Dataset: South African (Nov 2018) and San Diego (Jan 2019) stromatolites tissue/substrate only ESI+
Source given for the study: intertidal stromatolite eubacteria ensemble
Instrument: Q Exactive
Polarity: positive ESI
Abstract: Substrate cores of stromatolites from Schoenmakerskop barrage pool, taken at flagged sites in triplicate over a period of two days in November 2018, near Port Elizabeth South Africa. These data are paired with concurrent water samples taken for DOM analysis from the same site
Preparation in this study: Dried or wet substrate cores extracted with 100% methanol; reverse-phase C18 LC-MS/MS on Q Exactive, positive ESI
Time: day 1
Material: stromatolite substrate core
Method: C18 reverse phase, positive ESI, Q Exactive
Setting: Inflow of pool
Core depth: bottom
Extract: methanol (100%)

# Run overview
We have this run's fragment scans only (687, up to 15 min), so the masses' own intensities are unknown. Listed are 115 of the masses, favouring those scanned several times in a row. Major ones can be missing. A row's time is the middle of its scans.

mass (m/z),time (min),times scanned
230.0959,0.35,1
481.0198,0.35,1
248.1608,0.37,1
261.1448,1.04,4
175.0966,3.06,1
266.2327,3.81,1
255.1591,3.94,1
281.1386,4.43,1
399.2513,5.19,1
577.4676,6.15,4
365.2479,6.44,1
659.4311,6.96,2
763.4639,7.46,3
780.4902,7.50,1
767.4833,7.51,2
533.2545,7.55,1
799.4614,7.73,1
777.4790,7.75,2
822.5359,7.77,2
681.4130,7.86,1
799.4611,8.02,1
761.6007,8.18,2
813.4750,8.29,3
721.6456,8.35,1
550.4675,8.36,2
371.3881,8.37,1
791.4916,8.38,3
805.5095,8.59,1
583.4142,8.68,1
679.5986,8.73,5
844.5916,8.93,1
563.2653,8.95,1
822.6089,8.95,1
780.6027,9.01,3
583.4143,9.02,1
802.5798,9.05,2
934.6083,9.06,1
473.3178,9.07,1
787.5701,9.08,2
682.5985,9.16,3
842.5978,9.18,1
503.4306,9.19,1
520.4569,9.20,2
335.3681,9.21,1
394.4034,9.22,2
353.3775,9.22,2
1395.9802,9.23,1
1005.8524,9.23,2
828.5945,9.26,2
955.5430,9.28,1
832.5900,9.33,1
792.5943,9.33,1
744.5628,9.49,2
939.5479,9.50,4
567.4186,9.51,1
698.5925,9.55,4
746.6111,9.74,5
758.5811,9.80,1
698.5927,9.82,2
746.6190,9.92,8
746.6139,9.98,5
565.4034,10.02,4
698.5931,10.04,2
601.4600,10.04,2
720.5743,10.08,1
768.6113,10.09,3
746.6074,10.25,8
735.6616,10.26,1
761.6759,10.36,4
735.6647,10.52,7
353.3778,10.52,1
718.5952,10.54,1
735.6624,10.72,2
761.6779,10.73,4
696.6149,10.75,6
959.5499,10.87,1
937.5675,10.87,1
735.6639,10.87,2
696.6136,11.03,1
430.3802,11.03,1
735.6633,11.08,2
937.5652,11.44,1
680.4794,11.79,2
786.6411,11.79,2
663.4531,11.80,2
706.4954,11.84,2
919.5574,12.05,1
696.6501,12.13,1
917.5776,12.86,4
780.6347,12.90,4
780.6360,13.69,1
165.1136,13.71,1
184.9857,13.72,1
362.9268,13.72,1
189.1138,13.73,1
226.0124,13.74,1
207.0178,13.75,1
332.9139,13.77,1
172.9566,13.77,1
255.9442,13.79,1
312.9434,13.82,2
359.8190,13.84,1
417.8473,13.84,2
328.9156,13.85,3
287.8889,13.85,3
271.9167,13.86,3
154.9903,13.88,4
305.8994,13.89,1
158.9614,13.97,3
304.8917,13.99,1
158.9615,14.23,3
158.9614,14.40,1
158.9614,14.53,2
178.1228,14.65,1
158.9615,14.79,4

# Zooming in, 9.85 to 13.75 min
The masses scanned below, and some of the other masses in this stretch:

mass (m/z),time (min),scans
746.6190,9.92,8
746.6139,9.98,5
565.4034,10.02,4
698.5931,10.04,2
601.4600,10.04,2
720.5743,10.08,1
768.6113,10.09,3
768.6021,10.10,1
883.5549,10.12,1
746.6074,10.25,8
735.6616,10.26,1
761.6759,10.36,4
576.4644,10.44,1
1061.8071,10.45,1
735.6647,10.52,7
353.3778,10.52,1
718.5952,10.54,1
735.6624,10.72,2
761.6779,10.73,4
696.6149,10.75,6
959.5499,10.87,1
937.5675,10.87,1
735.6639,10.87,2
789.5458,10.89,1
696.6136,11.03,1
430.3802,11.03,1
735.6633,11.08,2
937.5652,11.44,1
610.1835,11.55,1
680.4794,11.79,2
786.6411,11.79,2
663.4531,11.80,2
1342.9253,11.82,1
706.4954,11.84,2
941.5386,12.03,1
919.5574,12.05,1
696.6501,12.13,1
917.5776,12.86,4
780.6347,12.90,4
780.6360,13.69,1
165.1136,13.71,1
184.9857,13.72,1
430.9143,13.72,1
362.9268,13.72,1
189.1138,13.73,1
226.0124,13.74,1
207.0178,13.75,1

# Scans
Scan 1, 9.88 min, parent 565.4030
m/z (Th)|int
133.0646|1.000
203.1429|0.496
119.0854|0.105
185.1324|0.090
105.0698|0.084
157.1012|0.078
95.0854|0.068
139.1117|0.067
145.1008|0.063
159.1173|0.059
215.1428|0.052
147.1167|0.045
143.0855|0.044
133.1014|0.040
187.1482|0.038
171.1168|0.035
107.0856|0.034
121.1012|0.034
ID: C40H52O2, seen as [M+H]+. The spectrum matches Canthaxanthin (Euglenanone), CC(C=CC=C(C)C=CC1=C(C)C(=O)CCC1(C)C)=CC=CC=C(C)C=CC=C(C)C=CC1=C(C)C(=O)CCC1(C)C (MSI level 2). Regioisomers cannot be ruled out by MS2. Belongs to Lipids and lipid-like molecules / Prenol lipids.
Peak formulas, by exact mass:
  m/z 95.0854 C7H11+
  m/z 105.0698 C8H9+
  m/z 107.0856 C8H11+
  m/z 119.0854 C9H11+
  m/z 121.1012 C9H13+
  m/z 133.0646 C9H9O+
  m/z 133.1014 C10H13+
  m/z 139.1117 C9H15O+
  m/z 143.0855 C11H11+
  m/z 145.1008 C11H13+
  m/z 147.1167 C11H15+
  m/z 157.1012 C12H13+
  m/z 159.1173 C12H15+
  m/z 171.1168 C13H15+
  m/z 185.1324 C14H17+
  m/z 187.1482 C14H19+
  m/z 203.1429 C14H19O+
  m/z 215.1428 C15H19O+

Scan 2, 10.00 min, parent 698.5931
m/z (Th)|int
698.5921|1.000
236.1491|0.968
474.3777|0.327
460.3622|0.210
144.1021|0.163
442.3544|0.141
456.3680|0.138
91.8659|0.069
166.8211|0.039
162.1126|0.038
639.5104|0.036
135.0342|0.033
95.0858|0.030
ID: DGTS or DGTA betaine lipid; DGTS 31:0; C41H79NO7; [M+H]+. Only the total of carbons and double bonds is known.
Peak formulas, by exact mass:
  m/z 144.1021 C7H14NO2+
  m/z 236.1491 C10H22NO5+
  m/z 442.3544 C25H48NO5+
  m/z 456.3680 C26H50NO5+
  m/z 460.3622 C25H50NO6+
  m/z 474.3777 C26H52NO6+
  m/z 698.5921 precursor

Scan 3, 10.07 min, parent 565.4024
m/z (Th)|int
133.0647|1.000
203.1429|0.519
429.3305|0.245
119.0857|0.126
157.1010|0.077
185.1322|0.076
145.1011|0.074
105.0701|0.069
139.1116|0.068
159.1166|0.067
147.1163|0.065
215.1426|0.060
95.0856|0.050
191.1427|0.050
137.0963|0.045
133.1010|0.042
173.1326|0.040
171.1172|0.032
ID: Level 2: Canthaxanthin (Euglenanone) | C40H52O2 | [M+H]+ | CC(C=CC=C(C)C=CC1=C(C)C(=O)CCC1(C)C)=CC=CC=C(C)C=CC=C(C)C=CC1=C(C)C(=O)CCC1(C)C. Compound class: Lipids and lipid-like molecules > Prenol lipids.
Peak formulas, by exact mass:
  m/z 95.0856 C7H11+
  m/z 105.0701 C8H9+
  m/z 119.0857 C9H11+
  m/z 133.0647 C9H9O+
  m/z 133.1010 C10H13+
  m/z 137.0963 C9H13O+
  m/z 139.1116 C9H15O+
  m/z 145.1011 C11H13+
  m/z 147.1163 C11H15+
  m/z 157.1010 C12H13+
  m/z 159.1166 C12H15+
  m/z 171.1172 C13H15+
  m/z 173.1326 C13H17+
  m/z 185.1322 C14H17+
  m/z 191.1427 C13H19O+
  m/z 203.1429 C14H19O+
  m/z 215.1426 C15H19O+

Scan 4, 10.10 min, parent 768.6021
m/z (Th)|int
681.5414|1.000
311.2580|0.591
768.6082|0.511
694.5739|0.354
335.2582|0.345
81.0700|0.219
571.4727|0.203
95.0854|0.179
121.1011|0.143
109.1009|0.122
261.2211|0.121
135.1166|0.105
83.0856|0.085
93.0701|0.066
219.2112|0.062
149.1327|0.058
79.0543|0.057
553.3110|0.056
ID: Fragments with one fitting formula: 149.1327 C11H17+, 135.1166 C10H15+, 121.1011 C9H13+, 109.1009 C8H13+, 95.0854 C7H11+, 93.0701 C7H9+, 83.0856 C6H11+, 81.0700 C6H9+, 79.0543 C6H7+.

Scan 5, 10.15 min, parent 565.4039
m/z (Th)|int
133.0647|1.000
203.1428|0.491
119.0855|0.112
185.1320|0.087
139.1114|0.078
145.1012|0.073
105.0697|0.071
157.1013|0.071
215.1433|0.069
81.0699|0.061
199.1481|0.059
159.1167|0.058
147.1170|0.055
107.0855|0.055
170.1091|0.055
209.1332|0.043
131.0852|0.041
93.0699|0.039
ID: Formula C40H52O2, ion [M+H]+. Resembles Canthaxanthin (Euglenanone) (CC(C=CC=C(C)C=CC1=C(C)C(=O)CCC1(C)C)=CC=CC=C(C)C=CC=C(C)C=CC1=C(C)C(=O)CCC1(C)C) but not peak for peak; possibly an isomer. Class: Lipids and lipid-like molecules / Prenol lipids.
Peak formulas, by exact mass:
  m/z 81.0699 C6H9+
  m/z 93.0699 C7H9+
  m/z 105.0697 C8H9+
  m/z 107.0855 C8H11+
  m/z 119.0855 C9H11+
  m/z 131.0852 C10H11+
  m/z 133.0647 C9H9O+
  m/z 139.1114 C9H15O+
  m/z 145.1012 C11H13+
  m/z 147.1170 C11H15+
  m/z 157.1013 C12H13+
  m/z 159.1167 C12H15+
  m/z 185.1320 C14H17+
  m/z 199.1481 C15H19+
  m/z 203.1428 C14H19O+
  m/z 209.1332 C16H17+
  m/z 215.1433 C15H19O+

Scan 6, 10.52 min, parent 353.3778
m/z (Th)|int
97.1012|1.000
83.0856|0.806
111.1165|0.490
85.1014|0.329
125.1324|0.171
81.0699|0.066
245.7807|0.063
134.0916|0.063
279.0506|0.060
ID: Likely formula C24H48O ([M+H]+, ion C24H49O+). (p = 0.85). Class: Fatty Acyls.
Peak formulas, by exact mass:
  m/z 81.0699 C6H9+
  m/z 83.0856 C6H11+
  m/z 85.1014 C6H13+
  m/z 97.1012 C7H13+
  m/z 111.1165 C8H15+
  m/z 125.1324 C9H17+

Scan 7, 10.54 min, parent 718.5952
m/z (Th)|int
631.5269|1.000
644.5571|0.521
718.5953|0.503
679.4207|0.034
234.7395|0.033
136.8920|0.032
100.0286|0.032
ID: Ion formula probably C42H81NNaO6+. Another ion of the same compound would help confirm this. (p = 0.72).
Peak formulas, by exact mass:
  m/z 644.5571 C39H75NNaO4+ loss of C3H6O2
  m/z 718.5953 precursor

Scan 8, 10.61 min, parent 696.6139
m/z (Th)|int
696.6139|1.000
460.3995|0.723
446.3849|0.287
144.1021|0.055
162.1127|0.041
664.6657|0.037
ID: Ion formula probably C42H82NO6+. (p = 0.73).
Peak formulas, by exact mass:
  m/z 144.1021 C7H14NO2+
  m/z 162.1127 C7H16NO3+
  m/z 446.3849 C25H52NO5+
  m/z 460.3995 C26H54NO5+
  m/z 696.6139 precursor

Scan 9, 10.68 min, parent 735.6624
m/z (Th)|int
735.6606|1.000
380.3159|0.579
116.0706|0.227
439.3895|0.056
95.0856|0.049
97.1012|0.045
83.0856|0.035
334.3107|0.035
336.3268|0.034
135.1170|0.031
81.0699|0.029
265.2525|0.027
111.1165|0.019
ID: Tentative formulas, best first: C45H87N2O5+ 0.31. Fragments with one fitting formula: 135.1170 C10H15+, 116.0706 C5H10NO2+, 97.1012 C7H13+, 95.0856 C7H11+, 83.0856 C6H11+.

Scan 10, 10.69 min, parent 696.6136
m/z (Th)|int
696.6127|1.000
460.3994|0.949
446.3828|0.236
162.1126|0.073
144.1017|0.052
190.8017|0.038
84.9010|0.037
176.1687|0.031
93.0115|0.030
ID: Ion formula probably C42H82NO6+. (p = 0.73).
Peak formulas, by exact mass:
  m/z 144.1017 C7H14NO2+
  m/z 162.1126 C7H16NO3+
  m/z 446.3828 C25H52NO5+
  m/z 460.3994 C26H54NO5+
  m/z 696.6127 precursor

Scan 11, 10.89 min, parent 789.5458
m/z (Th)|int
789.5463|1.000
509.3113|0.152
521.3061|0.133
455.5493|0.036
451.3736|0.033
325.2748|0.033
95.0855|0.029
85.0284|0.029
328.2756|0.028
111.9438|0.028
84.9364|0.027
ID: Fragments with one fitting formula: 95.0855 C7H11+, 85.0284 C4H5O2+.

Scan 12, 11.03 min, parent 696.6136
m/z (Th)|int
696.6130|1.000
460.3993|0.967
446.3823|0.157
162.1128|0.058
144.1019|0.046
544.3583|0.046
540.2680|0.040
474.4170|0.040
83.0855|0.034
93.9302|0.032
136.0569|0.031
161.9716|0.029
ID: Ion formula probably C42H82NO6+. (p = 0.73).
Peak formulas, by exact mass:
  m/z 144.1019 C7H14NO2+
  m/z 162.1128 C7H16NO3+
  m/z 446.3823 C25H52NO5+
  m/z 460.3993 C26H54NO5+
  m/z 474.4170 C27H56NO5+
  m/z 696.6130 precursor

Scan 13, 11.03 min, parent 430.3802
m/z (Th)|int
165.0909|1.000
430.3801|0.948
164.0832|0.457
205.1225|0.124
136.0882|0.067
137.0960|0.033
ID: Tentative formulas, best first: C25H53NO2P+ 0.09.

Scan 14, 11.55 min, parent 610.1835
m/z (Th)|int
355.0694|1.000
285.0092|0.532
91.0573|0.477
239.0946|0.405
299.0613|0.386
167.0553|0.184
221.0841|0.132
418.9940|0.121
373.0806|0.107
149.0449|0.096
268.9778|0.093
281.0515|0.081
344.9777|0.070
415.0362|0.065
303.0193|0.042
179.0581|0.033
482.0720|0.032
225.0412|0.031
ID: Likely siloxane background ion. (p = 0.95)

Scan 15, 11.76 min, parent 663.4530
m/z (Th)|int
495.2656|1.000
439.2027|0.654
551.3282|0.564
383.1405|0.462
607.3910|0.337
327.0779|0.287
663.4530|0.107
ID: Level 2: Tris(2,4-di-tert-butylphenyl)phosphate | C42H63O4P | [M+H]+ | CC(C)(C)c1ccc(OP(=O)(Oc2ccc(C(C)(C)C)cc2C(C)(C)C)Oc2ccc(C(C)(C)C)cc2C(C)(C)C)c(C(C)(C)C)c1. Class: Organic acids and derivatives > Organic phosphoric acids and derivatives.
Peak formulas, by exact mass:
  m/z 383.1405 C22H24O4P+
  m/z 439.2027 C26H32O4P+
  m/z 495.2656 C30H40O4P+
  m/z 551.3282 C34H48O4P+
  m/z 607.3910 C38H56O4P+ loss of C4H8
  m/z 663.4530 precursor

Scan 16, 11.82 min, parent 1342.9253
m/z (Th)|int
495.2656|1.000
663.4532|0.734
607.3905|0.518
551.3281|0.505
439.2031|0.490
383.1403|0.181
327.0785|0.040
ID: Elutes with scan 15, and the two masses fit one molecule, C42H63O4P, as [M+H]+ there and [2M+NH4]+ here. So this ion is probably C84H130NO8P2+.

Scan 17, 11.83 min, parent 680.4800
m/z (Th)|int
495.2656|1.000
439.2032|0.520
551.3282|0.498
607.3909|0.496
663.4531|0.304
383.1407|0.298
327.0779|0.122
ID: Elutes with scan 15, and together they fit one molecule, C42H63O4P, as [M+H]+ there and [M+NH4]+ here. Likely Tris(2,4-di-tert-butylphenyl)phosphate, CC(C)(C)c1ccc(OP(=O)(Oc2ccc(C(C)(C)C)cc2C(C)(C)C)Oc2ccc(C(C)(C)C)cc2C(C)(C)C)c(C(C)(C)C)c1 (C42H63O4P, [M+NH4]+). (p = 0.84). Class: Organic phosphoric acids and derivatives.
Candidates for C42H63O4P [M+NH4]+, with the chance of each:
  Tris(2,4-di-tert-butylphenyl)phosphate, CC(C)(C)c1ccc(OP(=O)(Oc2ccc(C(C)(C)C)cc2C(C)(C)C)Oc2ccc(C(C)(C)C)cc2C(C)(C)C)c(C(C)(C)C)c1: 84%
  other: 16%
Peak formulas, by exact mass:
  m/z 327.0779 C18H16O4P+
  m/z 383.1407 C22H24O4P+
  m/z 439.2032 C26H32O4P+
  m/z 495.2656 C30H40O4P+
  m/z 551.3282 C34H48O4P+
  m/z 607.3909 C38H56O4P+ loss of C4H11N
  m/z 663.4531 C42H64O4P+ loss of NH3

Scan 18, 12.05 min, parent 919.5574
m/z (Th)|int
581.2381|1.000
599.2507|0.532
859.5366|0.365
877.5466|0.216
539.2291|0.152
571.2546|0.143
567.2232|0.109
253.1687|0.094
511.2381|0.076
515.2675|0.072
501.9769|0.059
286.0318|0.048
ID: Ion formula probably C55H75N4O8+. (p = 0.63).
Peak formulas, by exact mass:
  m/z 253.1687 C17H21N2+
  m/z 286.0318 C9H8N3O8+
  m/z 511.2381 C35H31N2O2+
  m/z 539.2291 C31H31N4O5+
  m/z 567.2232 C32H31N4O6+
  m/z 571.2546 C32H35N4O6+
  m/z 581.2381 C33H33N4O6+
  m/z 599.2507 C33H35N4O7+
  m/z 859.5366 C53H71N4O6+ loss of C2H4O2
  m/z 877.5466 C53H73N4O7+ loss of C2H2O

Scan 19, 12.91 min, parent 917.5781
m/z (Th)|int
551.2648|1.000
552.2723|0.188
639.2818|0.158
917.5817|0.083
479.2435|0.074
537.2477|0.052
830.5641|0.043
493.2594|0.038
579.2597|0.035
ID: Ion formula probably C56H77N4O7+. (p = 0.68).
Candidates for C56H76N4O7 [M+H]+, with the chance of each:
  C=Cc1c(C)c2cc3nc(c4c5nc(cc6[nH]c(cc1[nH]2)c(C)c6CC)C(C)=C5C(=O)OC4(OC)C(=O)OC)C(CCC(=O)OCC=C(C)CCCC(C)CCCC(C)CCCC(C)C)C3C: 17%
  C=Cc1c2[nH]c(c1C)C=C1N=C(C(=C(O)C(=O)OC)C3=NC(=CC4=NC(=C2)C(C)=C4CC)C(C)=C3C(=O)OC)C(CCC(=O)OCC=C(C)CCCC(C)CCCC(C)CCCC(C)C)C1C: 6%
  other: 77%
Peak formulas, by exact mass:
  m/z 537.2477 C32H33N4O4+
  m/z 551.2648 C33H35N4O4+
  m/z 639.2818 C36H39N4O7+
  m/z 917.5817 precursor

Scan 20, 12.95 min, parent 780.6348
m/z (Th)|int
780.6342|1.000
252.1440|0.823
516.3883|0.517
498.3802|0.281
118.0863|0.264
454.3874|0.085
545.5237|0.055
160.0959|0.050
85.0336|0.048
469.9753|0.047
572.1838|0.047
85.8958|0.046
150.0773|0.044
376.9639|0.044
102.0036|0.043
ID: Ion formula probably C46H86NO8+. (p = 0.62).
Peak formulas, by exact mass:
  m/z 118.0863 C5H12NO2+
  m/z 160.0959 C7H14NO3+
  m/z 252.1440 C10H22NO6+
  m/z 454.3874 C27H52NO4+
  m/z 498.3802 C28H52NO6+
  m/z 516.3883 C28H54NO7+
  m/z 780.6342 precursor

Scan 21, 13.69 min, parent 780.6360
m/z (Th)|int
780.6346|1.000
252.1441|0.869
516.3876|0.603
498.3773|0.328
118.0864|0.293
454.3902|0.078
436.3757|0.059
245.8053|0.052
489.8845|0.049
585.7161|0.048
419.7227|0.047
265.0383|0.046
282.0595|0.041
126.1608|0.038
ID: Ion formula probably C46H86NO8+. (p = 0.62).
Peak formulas, by exact mass:
  m/z 118.0864 C5H12NO2+
  m/z 252.1441 C10H22NO6+
  m/z 454.3902 C27H52NO4+
  m/z 498.3773 C28H52NO6+
  m/z 516.3876 C28H54NO7+
  m/z 780.6346 precursor

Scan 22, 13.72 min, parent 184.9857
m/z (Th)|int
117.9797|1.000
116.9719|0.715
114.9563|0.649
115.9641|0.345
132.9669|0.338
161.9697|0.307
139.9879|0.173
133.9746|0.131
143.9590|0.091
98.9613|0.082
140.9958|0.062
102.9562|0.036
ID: Likely inorganic or metal-containing ion. (p = 0.80)

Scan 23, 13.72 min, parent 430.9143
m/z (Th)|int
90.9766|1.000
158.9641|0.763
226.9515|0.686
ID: Likely salt cluster ion. (p = 0.84)

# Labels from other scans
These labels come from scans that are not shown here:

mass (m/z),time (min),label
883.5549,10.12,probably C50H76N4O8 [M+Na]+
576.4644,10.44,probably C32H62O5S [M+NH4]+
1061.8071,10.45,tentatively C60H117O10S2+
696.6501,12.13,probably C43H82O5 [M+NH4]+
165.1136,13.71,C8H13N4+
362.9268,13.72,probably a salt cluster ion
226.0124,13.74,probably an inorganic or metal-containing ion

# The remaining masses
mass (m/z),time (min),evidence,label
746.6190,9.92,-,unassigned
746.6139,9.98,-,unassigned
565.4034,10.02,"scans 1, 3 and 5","putatively Canthaxanthin (Euglenanone), C40H52O2 [M+H]+"
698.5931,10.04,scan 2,"DGTS 31:0, C41H79NO7 [M+H]+"
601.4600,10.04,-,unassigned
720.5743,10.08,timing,probably [M+Na]+ of the molecule that gives 698.5931 (DGTS 31:0)
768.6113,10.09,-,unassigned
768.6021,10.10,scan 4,unassigned
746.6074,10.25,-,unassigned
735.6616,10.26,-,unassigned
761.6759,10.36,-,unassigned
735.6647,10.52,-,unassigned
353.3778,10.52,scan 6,probably C24H48O [M+H]+
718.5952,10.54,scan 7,tentatively C42H81NNaO6+
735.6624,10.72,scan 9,unassigned
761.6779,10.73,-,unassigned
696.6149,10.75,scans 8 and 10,tentatively C42H82NO6+
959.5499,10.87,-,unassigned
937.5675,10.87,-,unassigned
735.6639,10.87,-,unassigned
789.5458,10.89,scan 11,unassigned
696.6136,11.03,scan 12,tentatively C42H82NO6+
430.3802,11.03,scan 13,unassigned
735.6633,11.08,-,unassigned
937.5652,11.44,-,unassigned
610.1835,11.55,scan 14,probably a siloxane background ion
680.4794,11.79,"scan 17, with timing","probably [M+NH4]+ of the molecule that gives 663.4531 (putatively Tris(2,4-di-tert-butylphenyl)phosphate), usually a lab contaminant"
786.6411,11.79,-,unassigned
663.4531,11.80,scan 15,"putatively Tris(2,4-di-tert-butylphenyl)phosphate, C42H63O4P [M+H]+, usually a lab contaminant"
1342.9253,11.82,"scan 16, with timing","probably [2M+NH4]+ of the molecule that gives 663.4531 (putatively Tris(2,4-di-tert-butylphenyl)phosphate), usually a lab contaminant"
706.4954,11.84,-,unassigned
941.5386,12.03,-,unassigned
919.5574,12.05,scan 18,tentatively C55H75N4O8+
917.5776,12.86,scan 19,tentatively C56H77N4O7+
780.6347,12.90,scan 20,tentatively C46H86NO8+
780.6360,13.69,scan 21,tentatively C46H86NO8+
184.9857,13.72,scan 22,probably an inorganic or metal-containing ion
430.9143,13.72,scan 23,probably a salt cluster ion
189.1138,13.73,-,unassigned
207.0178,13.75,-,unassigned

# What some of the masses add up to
- At 10.04 min, 2 masses probably come from one molecule, DGTS 31:0 (C41H79NO7): 698.5931 [M+H]+ and 720.5743 [M+Na]+.
- At 11.80 min, 3 masses probably come from one molecule, putatively Tris(2,4-di-tert-butylphenyl)phosphate (C42H63O4P), usually a lab contaminant: 663.4531 [M+H]+, 680.4794 [M+NH4]+ and 1342.9253 [2M+NH4]+.